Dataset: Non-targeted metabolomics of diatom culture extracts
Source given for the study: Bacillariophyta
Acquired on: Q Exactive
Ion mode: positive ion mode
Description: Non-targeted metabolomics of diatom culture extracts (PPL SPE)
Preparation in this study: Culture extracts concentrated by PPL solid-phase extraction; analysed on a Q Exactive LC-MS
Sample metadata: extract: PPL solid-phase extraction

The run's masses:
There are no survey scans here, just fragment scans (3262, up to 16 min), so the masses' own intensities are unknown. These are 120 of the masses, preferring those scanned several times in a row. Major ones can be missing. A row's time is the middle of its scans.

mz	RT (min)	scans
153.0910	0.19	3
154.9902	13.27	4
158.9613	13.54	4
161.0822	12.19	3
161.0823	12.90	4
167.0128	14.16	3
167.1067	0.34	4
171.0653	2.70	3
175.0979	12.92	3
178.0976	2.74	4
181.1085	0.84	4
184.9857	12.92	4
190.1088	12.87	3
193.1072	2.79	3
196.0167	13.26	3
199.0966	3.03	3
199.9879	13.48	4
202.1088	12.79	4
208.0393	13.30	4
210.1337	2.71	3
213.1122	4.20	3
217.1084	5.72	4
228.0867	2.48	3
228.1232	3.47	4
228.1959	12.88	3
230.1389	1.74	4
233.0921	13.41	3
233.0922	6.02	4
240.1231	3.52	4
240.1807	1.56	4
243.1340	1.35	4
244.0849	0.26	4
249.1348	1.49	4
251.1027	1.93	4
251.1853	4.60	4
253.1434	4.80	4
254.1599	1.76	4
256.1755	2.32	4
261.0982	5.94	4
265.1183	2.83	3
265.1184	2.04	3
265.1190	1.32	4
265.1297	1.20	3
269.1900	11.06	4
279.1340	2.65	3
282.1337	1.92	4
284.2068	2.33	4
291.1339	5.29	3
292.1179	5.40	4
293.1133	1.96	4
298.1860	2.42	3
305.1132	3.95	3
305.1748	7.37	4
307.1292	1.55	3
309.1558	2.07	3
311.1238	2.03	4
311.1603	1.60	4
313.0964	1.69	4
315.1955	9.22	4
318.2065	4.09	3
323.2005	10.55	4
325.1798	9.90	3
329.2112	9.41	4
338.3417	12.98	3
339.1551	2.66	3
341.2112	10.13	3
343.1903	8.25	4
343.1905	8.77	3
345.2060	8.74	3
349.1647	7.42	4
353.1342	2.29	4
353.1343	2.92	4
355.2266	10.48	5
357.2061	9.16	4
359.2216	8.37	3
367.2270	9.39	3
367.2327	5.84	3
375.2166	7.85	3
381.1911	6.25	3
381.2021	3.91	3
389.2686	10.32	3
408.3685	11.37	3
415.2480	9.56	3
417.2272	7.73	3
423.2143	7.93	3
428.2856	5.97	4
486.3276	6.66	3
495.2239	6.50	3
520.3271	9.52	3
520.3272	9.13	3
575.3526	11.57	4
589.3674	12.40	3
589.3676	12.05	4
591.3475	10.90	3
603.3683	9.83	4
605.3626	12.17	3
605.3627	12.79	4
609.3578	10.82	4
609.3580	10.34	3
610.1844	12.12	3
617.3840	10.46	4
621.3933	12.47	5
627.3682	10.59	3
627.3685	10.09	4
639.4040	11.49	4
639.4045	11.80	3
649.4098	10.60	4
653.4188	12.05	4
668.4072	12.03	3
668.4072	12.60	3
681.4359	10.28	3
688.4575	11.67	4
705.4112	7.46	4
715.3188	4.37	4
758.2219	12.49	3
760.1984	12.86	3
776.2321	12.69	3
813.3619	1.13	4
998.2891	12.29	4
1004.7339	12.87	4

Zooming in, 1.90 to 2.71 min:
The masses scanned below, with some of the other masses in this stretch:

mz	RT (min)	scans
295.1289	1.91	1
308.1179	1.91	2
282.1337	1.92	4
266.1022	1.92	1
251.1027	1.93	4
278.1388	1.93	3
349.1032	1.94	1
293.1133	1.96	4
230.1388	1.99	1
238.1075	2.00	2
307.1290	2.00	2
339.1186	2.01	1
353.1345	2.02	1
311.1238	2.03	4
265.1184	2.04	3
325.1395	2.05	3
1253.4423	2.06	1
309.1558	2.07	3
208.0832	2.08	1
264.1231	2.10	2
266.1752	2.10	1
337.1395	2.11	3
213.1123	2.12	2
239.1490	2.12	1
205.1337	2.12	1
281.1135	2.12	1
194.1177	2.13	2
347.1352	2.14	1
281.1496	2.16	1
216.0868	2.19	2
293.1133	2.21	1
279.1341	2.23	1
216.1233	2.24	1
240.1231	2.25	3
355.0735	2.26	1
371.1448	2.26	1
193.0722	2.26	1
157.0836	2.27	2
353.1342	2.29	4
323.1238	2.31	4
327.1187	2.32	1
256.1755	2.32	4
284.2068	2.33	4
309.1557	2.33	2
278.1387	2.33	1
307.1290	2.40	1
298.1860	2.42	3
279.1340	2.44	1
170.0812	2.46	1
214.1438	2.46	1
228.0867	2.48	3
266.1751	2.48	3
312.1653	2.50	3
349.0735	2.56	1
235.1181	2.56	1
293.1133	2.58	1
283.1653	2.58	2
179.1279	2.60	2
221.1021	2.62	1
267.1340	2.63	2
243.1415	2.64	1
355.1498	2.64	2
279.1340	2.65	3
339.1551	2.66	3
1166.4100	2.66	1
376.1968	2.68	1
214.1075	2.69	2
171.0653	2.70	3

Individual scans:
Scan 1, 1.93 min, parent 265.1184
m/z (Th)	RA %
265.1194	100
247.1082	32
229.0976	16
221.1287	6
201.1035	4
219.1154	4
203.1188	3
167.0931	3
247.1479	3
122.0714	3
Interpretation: Composition C13H17N2O4+; not identified further. Estimated probability 1.00.
Peak formulas, by exact mass:
- 265.1194: C13H17N2O4+ precursor
- 247.1082: C13H15N2O3+ loss of H2O
- 229.0976: C13H13N2O2+ loss of 2 H2O
- 221.1287: C12H17N2O2+ loss of CO2
- 203.1188: C12H15N2O+ loss of CH2O3

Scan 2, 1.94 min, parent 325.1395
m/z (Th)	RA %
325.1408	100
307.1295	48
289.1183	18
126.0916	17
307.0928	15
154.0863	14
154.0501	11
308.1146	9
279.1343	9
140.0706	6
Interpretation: Ion C15H21N2O6+, likely [M+H]+ of C15H20N2O6; structure open. Estimated probability 0.72.
Peak formulas, by exact mass:
- 325.1408: C15H21N2O6+ precursor
- 307.1295: C15H19N2O5+ loss of H2O
- 289.1183: C15H17N2O4+ loss of 2 H2O
- 279.1343: C14H19N2O4+ loss of CH2O2
- 154.0863: C8H12NO2+
- 154.0501: C7H8NO3+
- 140.0706: C7H10NO2+
- 126.0916: C7H12NO+

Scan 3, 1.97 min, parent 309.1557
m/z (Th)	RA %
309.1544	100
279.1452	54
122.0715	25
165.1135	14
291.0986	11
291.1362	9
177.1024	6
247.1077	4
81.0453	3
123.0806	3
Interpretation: Precursor loses CH2O to 279.1452. Small ions: 165.1135 C8H13N4+, 122.0715 C6H8N3+, 81.0453 C4H5N2+. Candidate ion formulas, none certain: C14H21N4O4+, score 0.33.

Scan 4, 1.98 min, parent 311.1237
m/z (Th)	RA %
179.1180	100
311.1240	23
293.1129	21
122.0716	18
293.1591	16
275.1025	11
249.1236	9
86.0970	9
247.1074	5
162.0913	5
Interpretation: Ion C14H19N2O6+, likely [M+H]+ of C14H18N2O6; structure open. Estimated probability 0.97.
Peak formulas, by exact mass:
- 311.1240: C14H19N2O6+ precursor
- 293.1129: C14H17N2O5+ loss of H2O
- 275.1025: C14H15N2O4+ loss of 2 H2O
- 249.1236: C13H17N2O3+ loss of CH2O3
- 247.1074: C13H15N2O3+ loss of CH2O2 + H2O
- 179.1180: C10H15N2O+
- 162.0913: C10H12NO+
- 86.0970: C5H12N+

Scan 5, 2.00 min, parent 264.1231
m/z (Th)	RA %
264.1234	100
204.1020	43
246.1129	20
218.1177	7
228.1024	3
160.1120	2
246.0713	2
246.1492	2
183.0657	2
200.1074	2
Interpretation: Composition C14H18NO4+; not identified further. Estimated probability 0.99.
Peak formulas, by exact mass:
- 264.1234: C14H18NO4+ precursor
- 246.1129: C14H16NO3+ loss of H2O
- 228.1024: C14H14NO2+ loss of 2 H2O
- 218.1177: C13H16NO2+ loss of CH2O2
- 204.1020: C12H14NO2+ loss of C2H4O2
- 200.1074: C13H14NO+ loss of CH2O2 + H2O
- 183.0657: C9H11O4+ loss of C5H7N
- 160.1120: C11H14N+

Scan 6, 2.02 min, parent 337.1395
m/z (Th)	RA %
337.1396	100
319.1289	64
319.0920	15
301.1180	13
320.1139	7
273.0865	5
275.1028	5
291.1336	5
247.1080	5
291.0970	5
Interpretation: Tentative composition C16H21N2O6+. Estimated probability 0.85.
Peak formulas, by exact mass:
- 337.1396: C16H21N2O6+ precursor
- 320.1139: C16H18NO6+ loss of NH3
- 319.1289: C16H19N2O5+ loss of H2O
- 301.1180: C16H17N2O4+ loss of 2 H2O
- 291.1336: C15H19N2O4+ loss of CH2O2
- 291.0970: C14H15N2O5+ loss of C2H6O
- 275.1028: C14H15N2O4+ loss of C2H6O2
- 273.0865: C14H13N2O4+
- 247.1080: C13H15N2O3+ loss of C3H6O3

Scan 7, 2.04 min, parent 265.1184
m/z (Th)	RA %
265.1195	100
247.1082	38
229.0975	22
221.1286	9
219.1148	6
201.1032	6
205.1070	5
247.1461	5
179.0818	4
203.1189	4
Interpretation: Composition C13H17N2O4+; not identified further. Estimated probability 1.00.
Peak formulas, by exact mass:
- 265.1195: C13H17N2O4+ precursor
- 247.1082: C13H15N2O3+ loss of H2O
- 229.0975: C13H13N2O2+ loss of 2 H2O
- 221.1286: C12H17N2O2+ loss of CO2
- 203.1189: C12H15N2O+ loss of CH2O3
- 201.1032: C12H13N2O+ loss of CH2O2 + H2O
- 179.0818: C9H11N2O2+ loss of C4H6O2

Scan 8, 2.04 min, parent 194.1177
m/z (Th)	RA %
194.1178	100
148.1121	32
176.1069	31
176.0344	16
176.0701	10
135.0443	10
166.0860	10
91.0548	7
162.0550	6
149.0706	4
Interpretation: Ion C11H16NO2+, likely [M+H]+ of C11H15NO2; structure open. Estimated probability 0.93.
Peak formulas, by exact mass:
- 194.1178: C11H16NO2+ precursor
- 176.1069: C11H14NO+ loss of H2O
- 166.0860: C9H12NO2+ loss of C2H4
- 148.1121: C10H14N+ loss of CH2O2
- 135.0443: C8H7O2+ loss of C3H9N
- 91.0548: C7H7+

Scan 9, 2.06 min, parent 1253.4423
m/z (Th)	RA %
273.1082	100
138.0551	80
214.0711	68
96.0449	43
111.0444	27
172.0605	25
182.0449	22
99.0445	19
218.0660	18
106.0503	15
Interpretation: Small ions: 172.0605 C7H10NO4+, 138.0551 C7H8NO2+, 111.0444 C6H7O2+, 106.0503 C3H8NO3+, 99.0445 C5H7O2+, 96.0449 C5H6NO+.

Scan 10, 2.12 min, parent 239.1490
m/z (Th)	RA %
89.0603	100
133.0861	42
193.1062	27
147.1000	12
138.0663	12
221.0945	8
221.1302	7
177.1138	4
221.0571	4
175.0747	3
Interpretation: Precursor loses C2H6O to 193.1062. Small ions: 138.0663 C6H8N3O+.

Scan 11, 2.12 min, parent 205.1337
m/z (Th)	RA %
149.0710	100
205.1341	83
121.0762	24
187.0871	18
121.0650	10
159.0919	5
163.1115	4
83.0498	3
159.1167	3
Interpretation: Composition C12H17N2O+; not identified further. Estimated probability 0.98.
Peak formulas, by exact mass:
- 205.1341: C12H17N2O+ precursor
- 159.0919: C10H11N2+ loss of C2H6O
- 149.0710: C8H9N2O+ loss of C4H8
- 121.0762: C7H9N2+ loss of C5H8O
- 121.0650: C8H9O+ loss of C4H8N2

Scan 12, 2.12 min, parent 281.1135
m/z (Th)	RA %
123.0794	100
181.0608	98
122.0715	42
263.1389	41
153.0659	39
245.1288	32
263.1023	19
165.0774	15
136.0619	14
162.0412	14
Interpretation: Precursor loses H2O to 263.1023. Small ions: 162.0412 C6H4N5O+, 153.0659 C7H9N2O2+, 136.0619 C5H6N5+, 122.0715 C6H8N3+.

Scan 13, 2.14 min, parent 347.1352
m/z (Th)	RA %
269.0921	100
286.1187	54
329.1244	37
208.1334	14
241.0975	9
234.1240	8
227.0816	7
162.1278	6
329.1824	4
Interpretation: Ion C16H19N4O5+, likely [M+H]+ of C16H18N4O5; structure open. Estimated probability 0.74.
Peak formulas, by exact mass:
- 329.1244: C16H17N4O4+ loss of H2O
- 286.1187: C15H16N3O3+ loss of CH3NO2
- 269.0921: C15H13N2O3+ loss of CH6N2O2
- 241.0975: C14H13N2O2+
- 234.1240: C12H16N3O2+
- 227.0816: C13H11N2O2+
- 162.1278: C11H16N+

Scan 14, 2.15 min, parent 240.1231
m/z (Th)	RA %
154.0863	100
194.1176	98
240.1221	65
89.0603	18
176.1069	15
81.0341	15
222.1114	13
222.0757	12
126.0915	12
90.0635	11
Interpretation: Ion C12H18NO4+, likely [M+H]+ of C12H17NO4; structure open. Estimated probability 0.88.
Peak formulas, by exact mass:
- 240.1221: C12H18NO4+ precursor
- 194.1176: C11H16NO2+ loss of CH2O2
- 176.1069: C11H14NO+ loss of CH2O2 + H2O
- 154.0863: C8H12NO2+ loss of C4H6O2
- 126.0915: C7H12NO+
- 89.0603: C4H9O2+
- 81.0341: C5H5O+

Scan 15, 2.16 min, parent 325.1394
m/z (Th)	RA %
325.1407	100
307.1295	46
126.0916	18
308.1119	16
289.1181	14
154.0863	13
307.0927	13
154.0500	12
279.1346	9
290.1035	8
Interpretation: Composition C15H21N2O6+; not identified further. Estimated probability 0.99.
Peak formulas, by exact mass:
- 325.1407: C15H21N2O6+ precursor
- 307.1295: C15H19N2O5+ loss of H2O
- 290.1035: C15H16NO5+ loss of H2O + NH3
- 289.1181: C15H17N2O4+ loss of 2 H2O
- 279.1346: C14H19N2O4+ loss of CH2O2
- 154.0863: C8H12NO2+
- 154.0500: C7H8NO3+
- 126.0916: C7H12NO+

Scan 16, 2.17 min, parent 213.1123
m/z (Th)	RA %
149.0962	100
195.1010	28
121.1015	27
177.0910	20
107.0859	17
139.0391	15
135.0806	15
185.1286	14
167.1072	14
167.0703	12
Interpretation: Ion C11H17O4+, likely [M+H]+ of C11H16O4; structure open. Estimated probability 0.87.
Peak formulas, by exact mass:
- 195.1010: C11H15O3+ loss of H2O
- 177.0910: C11H13O2+ loss of 2 H2O
- 167.1072: C10H15O2+ loss of CH2O2
- 167.0703: C9H11O3+ loss of C2H6O
- 139.0391: C7H7O3+ loss of C4H10O
- 107.0859: C8H11+

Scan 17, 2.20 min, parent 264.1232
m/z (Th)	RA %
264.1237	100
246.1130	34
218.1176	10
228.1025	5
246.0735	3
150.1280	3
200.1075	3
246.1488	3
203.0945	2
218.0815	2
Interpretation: Composition C14H18NO4+; not identified further. Estimated probability 1.00.
Peak formulas, by exact mass:
- 264.1237: C14H18NO4+ precursor
- 246.1130: C14H16NO3+ loss of H2O
- 228.1025: C14H14NO2+ loss of 2 H2O
- 218.1176: C13H16NO2+ loss of CH2O2
- 218.0815: C12H12NO3+ loss of C2H6O
- 200.1075: C13H14NO+ loss of CH2O2 + H2O
- 150.1280: C10H16N+

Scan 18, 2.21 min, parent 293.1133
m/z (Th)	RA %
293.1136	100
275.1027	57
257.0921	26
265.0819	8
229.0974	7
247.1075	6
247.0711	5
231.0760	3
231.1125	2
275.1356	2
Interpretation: Composition C14H17N2O5+; not identified further. Estimated probability 1.00.
Peak formulas, by exact mass:
- 293.1136: C14H17N2O5+ precursor
- 275.1027: C14H15N2O4+ loss of H2O
- 265.0819: C12H13N2O5+ loss of C2H4
- 257.0921: C14H13N2O3+ loss of 2 H2O
- 247.1075: C13H15N2O3+ loss of CH2O2
- 247.0711: C12H11N2O4+ loss of C2H6O
- 231.1125: C13H15N2O2+ loss of CH2O3
- 231.0760: C12H11N2O3+ loss of C2H6O2
- 229.0974: C13H13N2O2+ loss of CH2O2 + H2O

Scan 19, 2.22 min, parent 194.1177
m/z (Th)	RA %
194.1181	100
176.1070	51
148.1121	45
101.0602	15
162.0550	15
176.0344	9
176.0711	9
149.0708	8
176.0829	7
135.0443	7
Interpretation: Ion C11H16NO2+, likely [M+H]+ of C11H15NO2; structure open. Estimated probability 0.90.
Peak formulas, by exact mass:
- 194.1181: C11H16NO2+ precursor
- 176.1070: C11H14NO+ loss of H2O
- 176.0829: C11H12O2+•
- 148.1121: C10H14N+ loss of CH2O2
- 135.0443: C8H7O2+ loss of C3H9N
- 101.0602: C5H9O2+ loss of C6H7N

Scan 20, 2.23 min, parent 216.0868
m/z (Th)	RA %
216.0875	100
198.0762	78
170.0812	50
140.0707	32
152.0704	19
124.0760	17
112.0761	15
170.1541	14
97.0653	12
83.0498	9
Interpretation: Composition C9H14NO5+; not identified further. Estimated probability 1.00.
Peak formulas, by exact mass:
- 216.0875: C9H14NO5+ precursor
- 198.0762: C9H12NO4+ loss of H2O
- 170.0812: C8H12NO3+ loss of CH2O2
- 152.0704: C8H10NO2+ loss of CH2O2 + H2O
- 140.0707: C7H10NO2+ loss of C2H4O3
- 124.0760: C7H10NO+ loss of C2H4O4
- 112.0761: C6H10NO+
- 97.0653: C6H9O+
- 83.0498: C5H7O+

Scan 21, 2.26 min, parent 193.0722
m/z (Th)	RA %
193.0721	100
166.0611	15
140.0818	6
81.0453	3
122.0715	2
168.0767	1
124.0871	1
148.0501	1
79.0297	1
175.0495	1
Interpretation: Composition C8H9N4O2+; not identified further. Estimated probability 0.96.
Possible structures for C8H8N4O2 [M+H]+ (probability):
- 0.23 6,7-dimethyl-1H-pteridine-2,4-dione, Cc1nc2[nH]c(=O)[nH]c(=O)c2nc1C
- 0.16 7,8-dimethylpteridine-2,4-dione, Cc1cnc2c(=O)[nH]c(=O)nc-2n1C
- 0.03 1,6-dimethylpteridine-2,4-dione, Cc1cnc2c(n1)c(=O)[nH]c(=O)n2C
- 0.03 Cc1cn(C)c2nc(=O)[nH]c(=O)c-2n1 (in silico)
- 0.55 something else
Peak formulas, by exact mass:
- 193.0721: C8H9N4O2+ precursor
- 166.0611: C7H8N3O2+ loss of HCN
- 148.0501: C7H6N3O+ loss of CH3NO
- 122.0715: C6H8N3+ loss of C2HNO2
- 81.0453: C4H5N2+
- 79.0297: C4H3N2+

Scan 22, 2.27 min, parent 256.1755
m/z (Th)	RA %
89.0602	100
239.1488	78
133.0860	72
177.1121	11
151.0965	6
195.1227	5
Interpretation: Best structure, with high confidence: pentaethylene glycol, OCCOCCOCCOCCOCCO (C10H22O6, [M+NH4]+). Estimated probability 0.91.
Possible structures for C10H22O6 [M+NH4]+ (probability):
- 0.91 pentaethylene glycol, OCCOCCOCCOCCOCCO
- 0.09 something else
Peak formulas, by exact mass:
- 239.1488: C10H23O6+ loss of NH3
- 195.1227: C8H19O5+ (piece *OCCOCCOCCOCCO)
- 177.1121: C8H17O4+ (piece *CCOCCOCCOCCO)
- 151.0965: C6H15O4+ (piece *OCCOCCOCCO)
- 89.0602: C4H9O2+ (piece *CCOCCO)

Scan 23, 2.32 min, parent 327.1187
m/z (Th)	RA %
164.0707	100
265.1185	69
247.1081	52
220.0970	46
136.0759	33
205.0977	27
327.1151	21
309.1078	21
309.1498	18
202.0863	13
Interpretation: Composition C14H19N2O7+; not identified further. Estimated probability 0.98.
Peak formulas, by exact mass:
- 309.1078: C14H17N2O6+ loss of H2O
- 265.1185: C13H17N2O4+ loss of CH2O3
- 247.1081: C13H15N2O3+ loss of CH4O4
- 220.0970: C12H14NO3+
- 205.0977: C11H13N2O2+
- 202.0863: C12H12NO2+
- 164.0707: C9H10NO2+
- 136.0759: C8H10NO+

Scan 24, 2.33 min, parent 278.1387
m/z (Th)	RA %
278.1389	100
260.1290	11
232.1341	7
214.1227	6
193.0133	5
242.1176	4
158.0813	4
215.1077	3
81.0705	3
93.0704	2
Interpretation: Composition C15H20NO4+; not identified further. Estimated probability 0.99.
Possible structures for C15H19NO4 [M+H]+ (probability):
- 0.06 Pinthunamide, CC(=CC(=O)CC12C(=O)OC3(C)CCC1CC32)C(N)=O
- 0.04 Hirsutuminoid C, CC1(C(=O)O)CC2CC3C(=O)C(N)=C(C=O)C3(C)C2C1
- 0.90 something else
Peak formulas, by exact mass:
- 278.1389: C15H20NO4+ precursor
- 260.1290: C15H18NO3+ loss of H2O
- 242.1176: C15H16NO2+ loss of 2 H2O
- 232.1341: C14H18NO2+ loss of CH2O2
- 215.1077: C14H15O2+ loss of CH5NO2
- 214.1227: C14H16NO+ loss of CH2O2 + H2O
- 158.0813: C7H12NO3+
- 93.0704: C7H9+
- 81.0705: C6H9+

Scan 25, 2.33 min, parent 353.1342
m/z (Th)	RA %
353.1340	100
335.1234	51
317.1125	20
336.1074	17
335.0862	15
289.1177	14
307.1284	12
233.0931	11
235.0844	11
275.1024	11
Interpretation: Composition C16H21N2O7+; not identified further. Estimated probability 0.91.
Peak formulas, by exact mass:
- 353.1340: C16H21N2O7+ precursor
- 336.1074: C16H18NO7+ loss of NH3
- 335.1234: C16H19N2O6+ loss of H2O
- 307.1284: C15H19N2O5+ loss of CH2O2
- 289.1177: C15H17N2O4+ loss of CH2O2 + H2O
- 275.1024: C14H15N2O4+ loss of C2H6O3
- 235.0844: C12H13NO4+•
- 233.0931: C12H13N2O3+

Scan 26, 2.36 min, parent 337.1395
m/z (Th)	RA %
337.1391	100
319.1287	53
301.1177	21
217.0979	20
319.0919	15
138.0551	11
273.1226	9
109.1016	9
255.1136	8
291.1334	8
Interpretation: Composition C16H21N2O6+; not identified further. Estimated probability 0.91.
Peak formulas, by exact mass:
- 337.1391: C16H21N2O6+ precursor
- 319.1287: C16H19N2O5+ loss of H2O
- 301.1177: C16H17N2O4+ loss of 2 H2O
- 291.1334: C15H19N2O4+ loss of CH2O2
- 255.1136: C15H15N2O2+
- 217.0979: C12H13N2O2+
- 138.0551: C7H8NO2+
- 109.1016: C8H13+

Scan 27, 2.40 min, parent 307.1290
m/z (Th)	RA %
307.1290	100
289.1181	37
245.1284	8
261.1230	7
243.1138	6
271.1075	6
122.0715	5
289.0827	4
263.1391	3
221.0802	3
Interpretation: Composition C15H19N2O5+; not identified further. Estimated probability 1.00.
Peak formulas, by exact mass:
- 307.1290: C15H19N2O5+ precursor
- 289.1181: C15H17N2O4+ loss of H2O
- 271.1075: C15H15N2O3+ loss of 2 H2O
- 263.1391: C14H19N2O3+ loss of CO2
- 261.1230: C14H17N2O3+ loss of CH2O2
- 245.1284: C14H17N2O2+ loss of CH2O3
- 243.1138: C14H15N2O2+ loss of CH2O2 + H2O
- 221.0802: C12H13O4+ loss of C3H6N2O

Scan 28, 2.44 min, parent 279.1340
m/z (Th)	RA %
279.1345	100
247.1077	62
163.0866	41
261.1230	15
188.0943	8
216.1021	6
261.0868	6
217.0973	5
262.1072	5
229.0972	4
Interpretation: Ion C14H19N2O4+, likely [M+H]+ of C14H18N2O4; structure open. Estimated probability 0.81.
Peak formulas, by exact mass:
- 279.1345: C14H19N2O4+ precursor
- 262.1072: C14H16NO4+ loss of NH3
- 261.1230: C14H17N2O3+ loss of H2O
- 247.1077: C13H15N2O3+ loss of CH4O
- 229.0972: C13H13N2O2+
- 217.0973: C12H13N2O2+ loss of C2H6O2
- 216.1021: C13H14NO2+ loss of CH5NO2
- 188.0943: C11H12N2O+•
- 163.0866: C9H11N2O+

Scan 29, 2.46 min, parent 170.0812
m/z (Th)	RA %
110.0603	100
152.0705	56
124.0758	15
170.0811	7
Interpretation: Composition C8H12NO3+; not identified further. Estimated probability 1.00.
Peak formulas, by exact mass:
- 170.0811: C8H12NO3+ precursor
- 152.0705: C8H10NO2+ loss of H2O
- 124.0758: C7H10NO+ loss of CH2O2
- 110.0603: C6H8NO+ loss of C2H4O2

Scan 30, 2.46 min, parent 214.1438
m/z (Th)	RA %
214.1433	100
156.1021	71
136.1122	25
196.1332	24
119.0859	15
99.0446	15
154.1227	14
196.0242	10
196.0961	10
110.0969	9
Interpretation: Composition C11H20NO3+; not identified further. Estimated probability 1.00.
Peak formulas, by exact mass:
- 214.1433: C11H20NO3+ precursor
- 196.1332: C11H18NO2+ loss of H2O
- 156.1021: C8H14NO2+ loss of C3H6O
- 154.1227: C9H16NO+ loss of C2H4O2
- 136.1122: C9H14N+ loss of C2H6O3
- 119.0859: C9H11+
- 110.0969: C7H12N+
- 99.0446: C5H7O2+

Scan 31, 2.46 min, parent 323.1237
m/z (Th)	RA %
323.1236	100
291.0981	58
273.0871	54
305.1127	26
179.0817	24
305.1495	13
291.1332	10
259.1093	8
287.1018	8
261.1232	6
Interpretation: Composition C15H19N2O6+; not identified further. Estimated probability 0.99.
Peak formulas, by exact mass:
- 323.1236: C15H19N2O6+ precursor
- 305.1127: C15H17N2O5+ loss of H2O
- 291.0981: C14H15N2O5+ loss of CH4O
- 273.0871: C14H13N2O4+
- 261.1232: C14H17N2O3+ loss of CH2O3
- 179.0817: C9H11N2O2+

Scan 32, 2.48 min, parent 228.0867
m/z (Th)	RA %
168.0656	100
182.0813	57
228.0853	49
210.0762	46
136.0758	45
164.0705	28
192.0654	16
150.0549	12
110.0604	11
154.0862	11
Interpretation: Composition C10H14NO5+; not identified further. Estimated probability 1.00.
Peak formulas, by exact mass:
- 228.0853: C10H14NO5+ precursor
- 210.0762: C10H12NO4+ loss of H2O
- 192.0654: C10H10NO3+ loss of 2 H2O
- 182.0813: C9H12NO3+ loss of CH2O2
- 168.0656: C8H10NO3+ loss of C2H4O2
- 164.0705: C9H10NO2+ loss of CH2O2 + H2O
- 154.0862: C8H12NO2+ loss of C2H2O3
- 150.0549: C8H8NO2+ loss of C2H6O3
- 136.0758: C8H10NO+ loss of C2H4O4
- 110.0604: C6H8NO+

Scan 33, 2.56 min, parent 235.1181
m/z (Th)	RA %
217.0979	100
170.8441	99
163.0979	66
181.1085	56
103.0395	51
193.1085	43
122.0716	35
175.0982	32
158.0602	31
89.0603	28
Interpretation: Precursor loses C2H2O to 193.1085, C2H4O2 to 175.0982, C6H10O4 to 89.0603. Small ions: 163.0979 C8H11N4+, 122.0716 C6H8N3+, 103.0395 C4H7O3+.

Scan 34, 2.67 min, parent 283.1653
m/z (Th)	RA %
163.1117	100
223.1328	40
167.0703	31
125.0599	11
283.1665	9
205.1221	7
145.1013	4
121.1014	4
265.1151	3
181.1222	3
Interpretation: Small ions: 163.1117 C11H15O+, 125.0599 C7H9O2+.

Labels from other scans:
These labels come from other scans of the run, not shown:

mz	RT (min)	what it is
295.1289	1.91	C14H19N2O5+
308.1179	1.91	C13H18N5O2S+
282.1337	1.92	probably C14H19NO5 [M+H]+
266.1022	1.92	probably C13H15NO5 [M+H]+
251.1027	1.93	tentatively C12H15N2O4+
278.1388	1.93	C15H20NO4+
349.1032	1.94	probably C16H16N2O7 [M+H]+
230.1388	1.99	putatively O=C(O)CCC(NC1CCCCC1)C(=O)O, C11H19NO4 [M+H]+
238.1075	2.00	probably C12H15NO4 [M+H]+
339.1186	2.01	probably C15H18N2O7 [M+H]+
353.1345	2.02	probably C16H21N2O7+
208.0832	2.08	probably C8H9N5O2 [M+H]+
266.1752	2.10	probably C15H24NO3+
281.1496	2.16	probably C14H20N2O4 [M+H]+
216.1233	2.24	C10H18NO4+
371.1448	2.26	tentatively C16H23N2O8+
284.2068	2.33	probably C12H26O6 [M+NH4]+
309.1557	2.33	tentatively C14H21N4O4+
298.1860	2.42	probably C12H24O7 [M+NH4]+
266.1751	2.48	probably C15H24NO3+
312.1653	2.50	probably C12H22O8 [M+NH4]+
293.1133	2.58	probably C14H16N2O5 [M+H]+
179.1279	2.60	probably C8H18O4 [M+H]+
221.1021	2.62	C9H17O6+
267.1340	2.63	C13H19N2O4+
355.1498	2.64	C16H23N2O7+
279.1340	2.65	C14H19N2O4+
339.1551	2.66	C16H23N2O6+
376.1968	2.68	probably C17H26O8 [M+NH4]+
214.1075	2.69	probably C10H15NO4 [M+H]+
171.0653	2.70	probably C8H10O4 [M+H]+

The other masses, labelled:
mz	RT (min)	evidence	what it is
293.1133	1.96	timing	probably [M+H-H2O]+ of the molecule that gives 311.1238 (C14H18N2O6)
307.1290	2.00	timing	probably [M+H-H2O]+ of the molecule that gives 325.1395 (C15H20N2O6)
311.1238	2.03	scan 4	probably C14H18N2O6 [M+H]+
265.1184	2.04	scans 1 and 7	C13H17N2O4+
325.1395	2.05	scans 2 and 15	probably C15H20N2O6 [M+H]+
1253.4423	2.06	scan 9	unknown
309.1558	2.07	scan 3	unknown
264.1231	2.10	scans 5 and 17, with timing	probably [M+H-NH3]+ of the molecule that gives 281.1496 (C14H20N2O4)
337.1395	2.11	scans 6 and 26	tentatively C16H21N2O6+
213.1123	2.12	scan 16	probably C11H16O4 [M+H]+
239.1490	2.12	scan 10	unknown
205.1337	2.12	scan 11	C12H17N2O+
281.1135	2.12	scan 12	unknown
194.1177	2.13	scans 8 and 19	probably C11H15NO2 [M+H]+
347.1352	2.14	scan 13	probably C16H18N4O5 [M+H]+
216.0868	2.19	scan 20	C9H14NO5+
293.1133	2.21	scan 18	C14H17N2O5+
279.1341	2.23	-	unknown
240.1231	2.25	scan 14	probably C12H17NO4 [M+H]+
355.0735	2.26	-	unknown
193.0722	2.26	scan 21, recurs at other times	C8H9N4O2+ (perhaps background, or a peak's tail)
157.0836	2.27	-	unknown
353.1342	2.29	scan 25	C16H21N2O7+
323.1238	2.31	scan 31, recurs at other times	C15H19N2O6+ (perhaps background, or a peak's tail)
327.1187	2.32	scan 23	C14H19N2O7+
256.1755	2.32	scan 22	pentaethylene glycol, C10H22O6 [M+NH4]+, usually a lab contaminant
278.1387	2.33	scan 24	C15H20NO4+
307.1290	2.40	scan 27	C15H19N2O5+
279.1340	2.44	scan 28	probably C14H18N2O4 [M+H]+
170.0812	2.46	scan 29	C8H12NO3+
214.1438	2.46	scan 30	C11H20NO3+
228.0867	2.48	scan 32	C10H14NO5+
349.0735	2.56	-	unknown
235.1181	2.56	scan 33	unknown
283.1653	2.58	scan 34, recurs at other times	unknown (perhaps background, or a peak's tail)
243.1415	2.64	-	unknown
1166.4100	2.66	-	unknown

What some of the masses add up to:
- At 2.03 min, 2 masses probably come from one molecule, C14H18N2O6: 311.1238 [M+H]+ and 293.1133 [M+H-H2O]+.
- At 2.05 min, 2 masses probably come from one molecule, C15H20N2O6: 325.1395 [M+H]+ and 307.1290 [M+H-H2O]+.
- At 2.16 min, 2 masses probably come from one molecule, C14H20N2O4: 281.1496 [M+H]+ and 264.1231 [M+H-NH3]+.